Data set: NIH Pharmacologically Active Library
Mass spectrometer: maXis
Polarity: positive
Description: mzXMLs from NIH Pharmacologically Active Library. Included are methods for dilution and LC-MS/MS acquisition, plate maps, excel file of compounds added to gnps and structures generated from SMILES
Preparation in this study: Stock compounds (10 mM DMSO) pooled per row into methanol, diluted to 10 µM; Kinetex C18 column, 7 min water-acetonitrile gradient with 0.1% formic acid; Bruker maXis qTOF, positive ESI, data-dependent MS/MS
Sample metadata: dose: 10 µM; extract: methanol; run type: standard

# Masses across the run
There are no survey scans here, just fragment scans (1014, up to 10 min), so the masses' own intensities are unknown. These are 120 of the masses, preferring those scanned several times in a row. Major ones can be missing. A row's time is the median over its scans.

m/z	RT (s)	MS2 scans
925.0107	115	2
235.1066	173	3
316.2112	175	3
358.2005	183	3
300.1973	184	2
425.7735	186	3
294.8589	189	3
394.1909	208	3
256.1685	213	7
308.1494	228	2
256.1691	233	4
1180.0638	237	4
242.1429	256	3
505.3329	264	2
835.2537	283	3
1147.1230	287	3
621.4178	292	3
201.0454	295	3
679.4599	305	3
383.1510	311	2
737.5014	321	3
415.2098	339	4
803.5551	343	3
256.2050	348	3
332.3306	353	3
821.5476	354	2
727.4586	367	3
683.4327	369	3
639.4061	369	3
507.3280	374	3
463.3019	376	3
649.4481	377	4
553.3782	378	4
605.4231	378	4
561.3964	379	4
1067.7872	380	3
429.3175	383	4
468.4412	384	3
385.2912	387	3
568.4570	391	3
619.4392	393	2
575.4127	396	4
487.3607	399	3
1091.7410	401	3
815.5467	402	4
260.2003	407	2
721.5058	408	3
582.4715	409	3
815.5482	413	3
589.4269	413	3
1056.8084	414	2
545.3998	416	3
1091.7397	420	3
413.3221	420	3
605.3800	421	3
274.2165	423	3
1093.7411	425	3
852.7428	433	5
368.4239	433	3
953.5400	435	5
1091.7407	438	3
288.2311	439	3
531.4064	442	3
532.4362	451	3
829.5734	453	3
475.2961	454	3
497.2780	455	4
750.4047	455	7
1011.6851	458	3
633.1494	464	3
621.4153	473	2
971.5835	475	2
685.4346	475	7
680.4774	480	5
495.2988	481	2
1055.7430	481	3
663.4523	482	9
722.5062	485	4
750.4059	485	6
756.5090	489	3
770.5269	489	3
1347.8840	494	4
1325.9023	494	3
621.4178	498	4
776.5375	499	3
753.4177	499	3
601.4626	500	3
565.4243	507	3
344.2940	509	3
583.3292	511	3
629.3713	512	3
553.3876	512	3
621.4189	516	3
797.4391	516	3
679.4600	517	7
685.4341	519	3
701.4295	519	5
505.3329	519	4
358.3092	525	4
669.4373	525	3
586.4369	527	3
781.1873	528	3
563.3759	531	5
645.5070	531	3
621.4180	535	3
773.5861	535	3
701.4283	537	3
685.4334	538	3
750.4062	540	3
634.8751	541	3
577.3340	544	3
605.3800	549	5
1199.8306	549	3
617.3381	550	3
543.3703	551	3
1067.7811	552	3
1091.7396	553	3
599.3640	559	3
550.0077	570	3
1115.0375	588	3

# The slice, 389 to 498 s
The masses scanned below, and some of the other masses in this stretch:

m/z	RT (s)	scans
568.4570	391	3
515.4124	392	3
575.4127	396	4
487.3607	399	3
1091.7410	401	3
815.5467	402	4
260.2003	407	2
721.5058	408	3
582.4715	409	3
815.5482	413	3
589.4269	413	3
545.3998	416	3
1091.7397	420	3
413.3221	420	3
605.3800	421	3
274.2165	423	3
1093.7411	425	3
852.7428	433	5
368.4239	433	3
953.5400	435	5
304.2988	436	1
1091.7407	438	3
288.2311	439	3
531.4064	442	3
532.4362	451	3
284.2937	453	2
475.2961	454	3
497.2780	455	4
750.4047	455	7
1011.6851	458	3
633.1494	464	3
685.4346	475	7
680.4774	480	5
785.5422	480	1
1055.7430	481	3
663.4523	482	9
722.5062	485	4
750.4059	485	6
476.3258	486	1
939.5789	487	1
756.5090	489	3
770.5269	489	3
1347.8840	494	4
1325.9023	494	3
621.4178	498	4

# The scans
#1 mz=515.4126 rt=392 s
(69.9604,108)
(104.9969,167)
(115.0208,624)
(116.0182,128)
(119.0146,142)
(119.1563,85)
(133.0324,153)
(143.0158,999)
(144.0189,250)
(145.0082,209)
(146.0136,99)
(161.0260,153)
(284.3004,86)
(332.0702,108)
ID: Tentative composition C30H59O4S+. (p = 0.68).
Assigned peaks:
  161.0260: C6H9O3S+
  143.0158: C6H7O2S+
  133.0324: C5H9O2S+
  119.0146: C4H7O2S+
  115.0208: C5H7OS+

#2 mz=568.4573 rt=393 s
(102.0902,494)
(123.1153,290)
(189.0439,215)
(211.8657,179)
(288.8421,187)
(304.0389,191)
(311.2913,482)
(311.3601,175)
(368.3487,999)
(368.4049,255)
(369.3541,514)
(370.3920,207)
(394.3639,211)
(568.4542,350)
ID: Tentative composition C33H62NO6+. This scan alone may not settle the call.

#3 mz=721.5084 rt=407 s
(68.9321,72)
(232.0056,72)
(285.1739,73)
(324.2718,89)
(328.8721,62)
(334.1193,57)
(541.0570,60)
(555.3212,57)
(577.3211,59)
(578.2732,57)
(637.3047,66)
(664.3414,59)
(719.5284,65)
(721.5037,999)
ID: Tentative composition C44H70N2O4P+. Another ion of the same compound would help confirm this.

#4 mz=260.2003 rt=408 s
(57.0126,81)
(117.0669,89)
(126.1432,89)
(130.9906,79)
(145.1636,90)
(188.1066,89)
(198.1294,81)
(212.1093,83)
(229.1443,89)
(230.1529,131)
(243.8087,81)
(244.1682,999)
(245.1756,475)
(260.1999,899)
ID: Tentative composition C17H26NO+. (p = 0.69).
Assigned peaks:
  260.1999: C17H26NO+ precursor
  244.1682: C16H22NO+ loss of CH4
  230.1529: C15H20NO+ loss of C2H6
  198.1294: C14H16N+
  188.1066: C12H14NO+ loss of C5H12

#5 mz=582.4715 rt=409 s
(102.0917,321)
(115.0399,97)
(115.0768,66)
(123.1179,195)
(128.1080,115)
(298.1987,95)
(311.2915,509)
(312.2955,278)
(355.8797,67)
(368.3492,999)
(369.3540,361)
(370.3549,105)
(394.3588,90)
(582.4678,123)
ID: Tentative composition C34H64NO6+. This scan alone may not settle the call. (p = 0.88).
Assigned peaks:
  582.4678: C34H64NO6+ precursor
  368.3492: C23H46NO2+
  311.2915: C20H39O2+
  298.1987: C16H28NO4+
  128.1080: C7H14NO+
  123.1179: C9H15+
  115.0768: C6H11O2+
  115.0399: C5H7O3+
  102.0917: C5H12NO+

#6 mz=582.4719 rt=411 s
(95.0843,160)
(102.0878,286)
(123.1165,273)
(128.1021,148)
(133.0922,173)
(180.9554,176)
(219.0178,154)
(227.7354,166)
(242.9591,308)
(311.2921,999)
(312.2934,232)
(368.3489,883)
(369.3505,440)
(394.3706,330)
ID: Tentative composition C34H64NO6+. This scan alone may not settle the call.

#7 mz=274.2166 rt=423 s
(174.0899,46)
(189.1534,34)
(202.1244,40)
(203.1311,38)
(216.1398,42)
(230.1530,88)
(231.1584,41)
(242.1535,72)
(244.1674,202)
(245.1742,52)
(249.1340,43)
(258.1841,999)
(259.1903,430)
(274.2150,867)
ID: C18H28NO+; most likely C18H27NO as [M+H]+. No structure assigned. (p = 0.87).
Assigned peaks:
  274.2150: C18H28NO+ precursor
  258.1841: C17H24NO+ loss of CH4
  244.1674: C16H22NO+ loss of C2H6
  230.1530: C15H20NO+ loss of C3H8
  216.1398: C14H18NO+ loss of C4H10
  202.1244: C13H16NO+ loss of C5H12
  174.0899: C11H12NO+
Ranked candidates for C18H27NO [M+H]+:
  5,7-ditert-butyl-2-propan-2-yl-1,3-benzoxazole, CC(C)c1nc2cc(C(C)(C)C)cc(C(C)(C)C)c2o1 (0.28)
  CC(C)(C)c1cc(C2=NCCC2)cc(C(C)(C)C)c1O (in silico) (0.13)
  4,7-ditert-butyl-5-propan-2-ylfuro[2,3-c]pyridine, CC(C)c1nc(C(C)(C)C)c2occc2c1C(C)(C)C (0.03)
  other (0.56)

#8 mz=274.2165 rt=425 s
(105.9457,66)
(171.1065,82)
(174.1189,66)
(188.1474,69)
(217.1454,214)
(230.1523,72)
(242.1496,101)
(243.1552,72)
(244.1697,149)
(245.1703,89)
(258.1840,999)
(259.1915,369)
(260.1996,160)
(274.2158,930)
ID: Tentative composition C18H28NO+. (p = 0.59).
Assigned peaks:
  274.2158: C18H28NO+ precursor
  260.1996: C17H26NO+ loss of CH2
  258.1840: C17H24NO+ loss of CH4
  244.1697: C16H22NO+ loss of C2H6
  230.1523: C15H20NO+ loss of C3H8

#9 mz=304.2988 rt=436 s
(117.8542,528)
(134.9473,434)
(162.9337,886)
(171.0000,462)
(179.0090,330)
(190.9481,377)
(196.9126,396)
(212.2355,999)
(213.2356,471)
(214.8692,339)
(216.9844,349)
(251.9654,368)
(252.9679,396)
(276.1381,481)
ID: Tentatively Benzododecinium, CCCCCCCCCCCC[N+](C)(C)Cc1ccccc1 or a related isomer (C21H38N, [M]+). Some main peaks are unassigned, so the spectrum may be mixed.

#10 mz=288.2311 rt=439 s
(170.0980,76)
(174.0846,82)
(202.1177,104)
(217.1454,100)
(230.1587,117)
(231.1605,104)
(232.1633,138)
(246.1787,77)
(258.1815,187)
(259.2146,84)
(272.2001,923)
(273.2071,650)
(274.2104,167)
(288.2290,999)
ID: Tentative composition C19H30NO+. This scan alone may not settle the call. (p = 0.60).
Assigned peaks:
  288.2290: C19H30NO+ precursor
  272.2001: C18H26NO+ loss of CH4
  258.1815: C17H24NO+ loss of C2H6

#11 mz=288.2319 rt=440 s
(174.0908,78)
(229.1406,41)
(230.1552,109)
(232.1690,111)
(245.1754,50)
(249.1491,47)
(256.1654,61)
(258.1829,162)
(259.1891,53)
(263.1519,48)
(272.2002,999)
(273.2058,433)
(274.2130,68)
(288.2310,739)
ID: C19H30NO+; most likely C19H29NO as [M+H]+. No structure assigned. (p = 0.74).
Assigned peaks:
  288.2310: C19H30NO+ precursor
  274.2130: C18H28NO+ loss of CH2
  272.2002: C18H26NO+ loss of CH4
  258.1829: C17H24NO+ loss of C2H6
  232.1690: C15H22NO+ loss of C4H8
  230.1552: C15H20NO+ loss of C4H10
  174.0908: C11H12NO+
Ranked candidates for C19H29NO [M+H]+:
  CC(C)(C)c1cc(C(C)(C)C)c2oc(C(C)(C)C)nc2c1 (in silico) (0.09)
  CC(C)(C)c1cc2c(c(C(C)(C)C)n1)OCC21CCCC1 (0.04)
  other (0.87)

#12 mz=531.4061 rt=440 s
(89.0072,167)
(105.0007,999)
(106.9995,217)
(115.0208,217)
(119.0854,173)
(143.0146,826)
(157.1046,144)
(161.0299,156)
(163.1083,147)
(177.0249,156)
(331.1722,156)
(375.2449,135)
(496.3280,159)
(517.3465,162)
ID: Tentative composition C30H59O5S+.

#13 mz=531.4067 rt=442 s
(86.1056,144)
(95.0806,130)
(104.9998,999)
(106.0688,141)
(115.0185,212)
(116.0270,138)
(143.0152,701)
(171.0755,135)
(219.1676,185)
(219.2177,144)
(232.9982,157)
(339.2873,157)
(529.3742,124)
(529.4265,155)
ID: Tentative composition C30H59O5S+.

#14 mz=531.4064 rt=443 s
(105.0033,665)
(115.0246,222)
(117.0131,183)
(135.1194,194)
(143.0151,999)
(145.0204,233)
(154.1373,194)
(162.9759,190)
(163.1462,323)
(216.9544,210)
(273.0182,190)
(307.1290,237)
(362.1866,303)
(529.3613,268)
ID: Tentative composition C30H59O5S+. This scan alone may not settle the call. Some main peaks are unassigned, so the spectrum may be mixed.

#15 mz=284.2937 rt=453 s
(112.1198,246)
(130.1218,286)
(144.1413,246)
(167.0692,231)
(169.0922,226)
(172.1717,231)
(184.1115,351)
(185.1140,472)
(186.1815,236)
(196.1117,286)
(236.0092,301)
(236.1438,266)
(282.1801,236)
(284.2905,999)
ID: Tentative composition C18H38NO+. This scan alone may not settle the call. Some main peaks are unassigned, so the spectrum may be mixed.

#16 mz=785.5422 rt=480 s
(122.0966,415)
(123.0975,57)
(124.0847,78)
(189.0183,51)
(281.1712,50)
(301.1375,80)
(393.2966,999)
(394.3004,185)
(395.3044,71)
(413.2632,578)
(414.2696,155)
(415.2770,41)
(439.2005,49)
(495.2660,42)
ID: Tentative composition C48H74NaO7+. Another ion of the same compound would help confirm this. (p = 0.59).
Assigned peaks:
  495.2660: C28H40NaO6+
  415.2770: C24H40NaO4+
  301.1375: C16H22NaO4+

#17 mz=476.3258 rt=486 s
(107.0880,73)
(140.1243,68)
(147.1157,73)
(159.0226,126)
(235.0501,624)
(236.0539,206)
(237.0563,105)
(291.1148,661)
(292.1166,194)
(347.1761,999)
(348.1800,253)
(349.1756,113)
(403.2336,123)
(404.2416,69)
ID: Tentatively bis(2,4-ditert-butylphenyl) hydrogen phosphite, CC(C)(C)c1ccc(OP(O)Oc2ccc(C(C)(C)C)cc2C(C)(C)C)c(C(C)(C)C)c1 (C28H43O3P, [M+NH4]+). (p = 0.53). Likely class: Benzene and substituted derivatives.
Assigned peaks:
  347.1761: C20H28O3P+
  291.1148: C16H20O3P+
  235.0501: C12H12O3P+
  147.1157: C11H15+
Ranked candidates for C28H43O3P [M+NH4]+:
  bis(2,4-ditert-butylphenyl) hydrogen phosphite, CC(C)(C)c1ccc(OP(O)Oc2ccc(C(C)(C)C)cc2C(C)(C)C)c(C(C)(C)C)c1 (0.53)
  other (0.47)

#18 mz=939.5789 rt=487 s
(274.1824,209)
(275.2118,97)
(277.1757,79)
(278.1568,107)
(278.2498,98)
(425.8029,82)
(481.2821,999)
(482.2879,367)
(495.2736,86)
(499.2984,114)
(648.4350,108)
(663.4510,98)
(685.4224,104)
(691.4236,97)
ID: Appears at about the same time as scan 17, and the two masses fit one molecule, C28H43O3P, as [M+NH4]+ there and [2M+Na]+ here. Tentatively bis(2,4-ditert-butylphenyl) hydrogen phosphite, CC(C)(C)c1ccc(OP(O)Oc2ccc(C(C)(C)C)cc2C(C)(C)C)c(C(C)(C)C)c1 (C28H43O3P, [2M+Na]+). (p = 0.53). Likely class: Benzene and substituted derivatives. Another ion of the same compound would help confirm this.
Assigned peaks:
  277.1757: C15H26NaO3+

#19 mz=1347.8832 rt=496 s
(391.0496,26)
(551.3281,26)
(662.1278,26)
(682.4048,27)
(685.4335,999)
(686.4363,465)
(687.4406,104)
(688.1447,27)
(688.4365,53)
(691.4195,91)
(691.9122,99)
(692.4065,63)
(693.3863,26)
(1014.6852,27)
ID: Tentative composition C84H126NaO8P2+. Another ion of the same compound would help confirm this. Some main peaks are unassigned, so the spectrum may be mixed.

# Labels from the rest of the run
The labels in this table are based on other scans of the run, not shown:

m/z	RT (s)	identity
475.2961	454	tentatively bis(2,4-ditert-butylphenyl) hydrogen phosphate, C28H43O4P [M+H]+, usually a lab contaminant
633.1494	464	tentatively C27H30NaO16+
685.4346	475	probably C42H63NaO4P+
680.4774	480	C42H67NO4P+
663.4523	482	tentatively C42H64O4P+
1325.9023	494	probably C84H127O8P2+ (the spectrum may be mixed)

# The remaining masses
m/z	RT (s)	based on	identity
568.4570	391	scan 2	tentatively C33H62NO6+
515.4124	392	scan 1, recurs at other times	tentatively C30H59O4S+ (perhaps background, or a peak's tail)
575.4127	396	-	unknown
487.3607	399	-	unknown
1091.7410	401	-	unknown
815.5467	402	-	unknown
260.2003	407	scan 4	tentatively C17H26NO+
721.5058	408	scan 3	tentatively C44H70N2O4P+
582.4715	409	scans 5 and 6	tentatively C34H64NO6+
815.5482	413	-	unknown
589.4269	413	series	likely an ethoxylated polymer, one of a series with steps of C2H4O
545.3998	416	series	likely an ethoxylated polymer, one of a series with steps of C2H4O
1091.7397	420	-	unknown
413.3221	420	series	likely an ethoxylated polymer, one of a series with steps of C2H4O
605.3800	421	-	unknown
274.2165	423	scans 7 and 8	probably C18H27NO [M+H]+
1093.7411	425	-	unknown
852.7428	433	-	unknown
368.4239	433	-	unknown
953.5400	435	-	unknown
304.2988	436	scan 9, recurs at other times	tentatively Benzododecinium or an isomer, C21H38N [M]+ (the spectrum may be mixed), usually a lab contaminant (perhaps background, or a peak's tail)
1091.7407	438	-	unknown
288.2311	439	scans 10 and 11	probably C19H29NO [M+H]+
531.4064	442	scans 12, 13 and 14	tentatively C30H59O5S+
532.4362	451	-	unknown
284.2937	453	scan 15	tentatively C18H38NO+ (the spectrum may be mixed)
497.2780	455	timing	probably [M+Na]+ of the molecule that gives 475.2961 (C28H43O4P), usually a lab contaminant
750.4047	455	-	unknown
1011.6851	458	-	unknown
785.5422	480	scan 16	tentatively C48H74NaO7+
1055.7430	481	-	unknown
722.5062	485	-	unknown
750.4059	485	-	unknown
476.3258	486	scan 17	tentatively bis(2,4-ditert-butylphenyl) hydrogen phosphite, C28H43O3P [M+NH4]+, usually a lab contaminant
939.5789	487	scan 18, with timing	probably [2M+Na]+ of the molecule that gives 476.3258 (C28H43O3P), usually a lab contaminant
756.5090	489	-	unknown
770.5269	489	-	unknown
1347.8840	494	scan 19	tentatively C84H126NaO8P2+ (the spectrum may be mixed)
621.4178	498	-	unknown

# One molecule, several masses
- At 454 s, 2 masses probably come from one molecule, tentatively bis(2,4-ditert-butylphenyl) hydrogen phosphate (C28H43O4P), usually a lab contaminant: 475.2961 [M+H]+ and 497.2780 [M+Na]+.
- At 486 s, 2 masses probably come from one molecule, tentatively bis(2,4-ditert-butylphenyl) hydrogen phosphite (C28H43O3P), usually a lab contaminant: 476.3258 [M+NH4]+ and 939.5789 [2M+Na]+.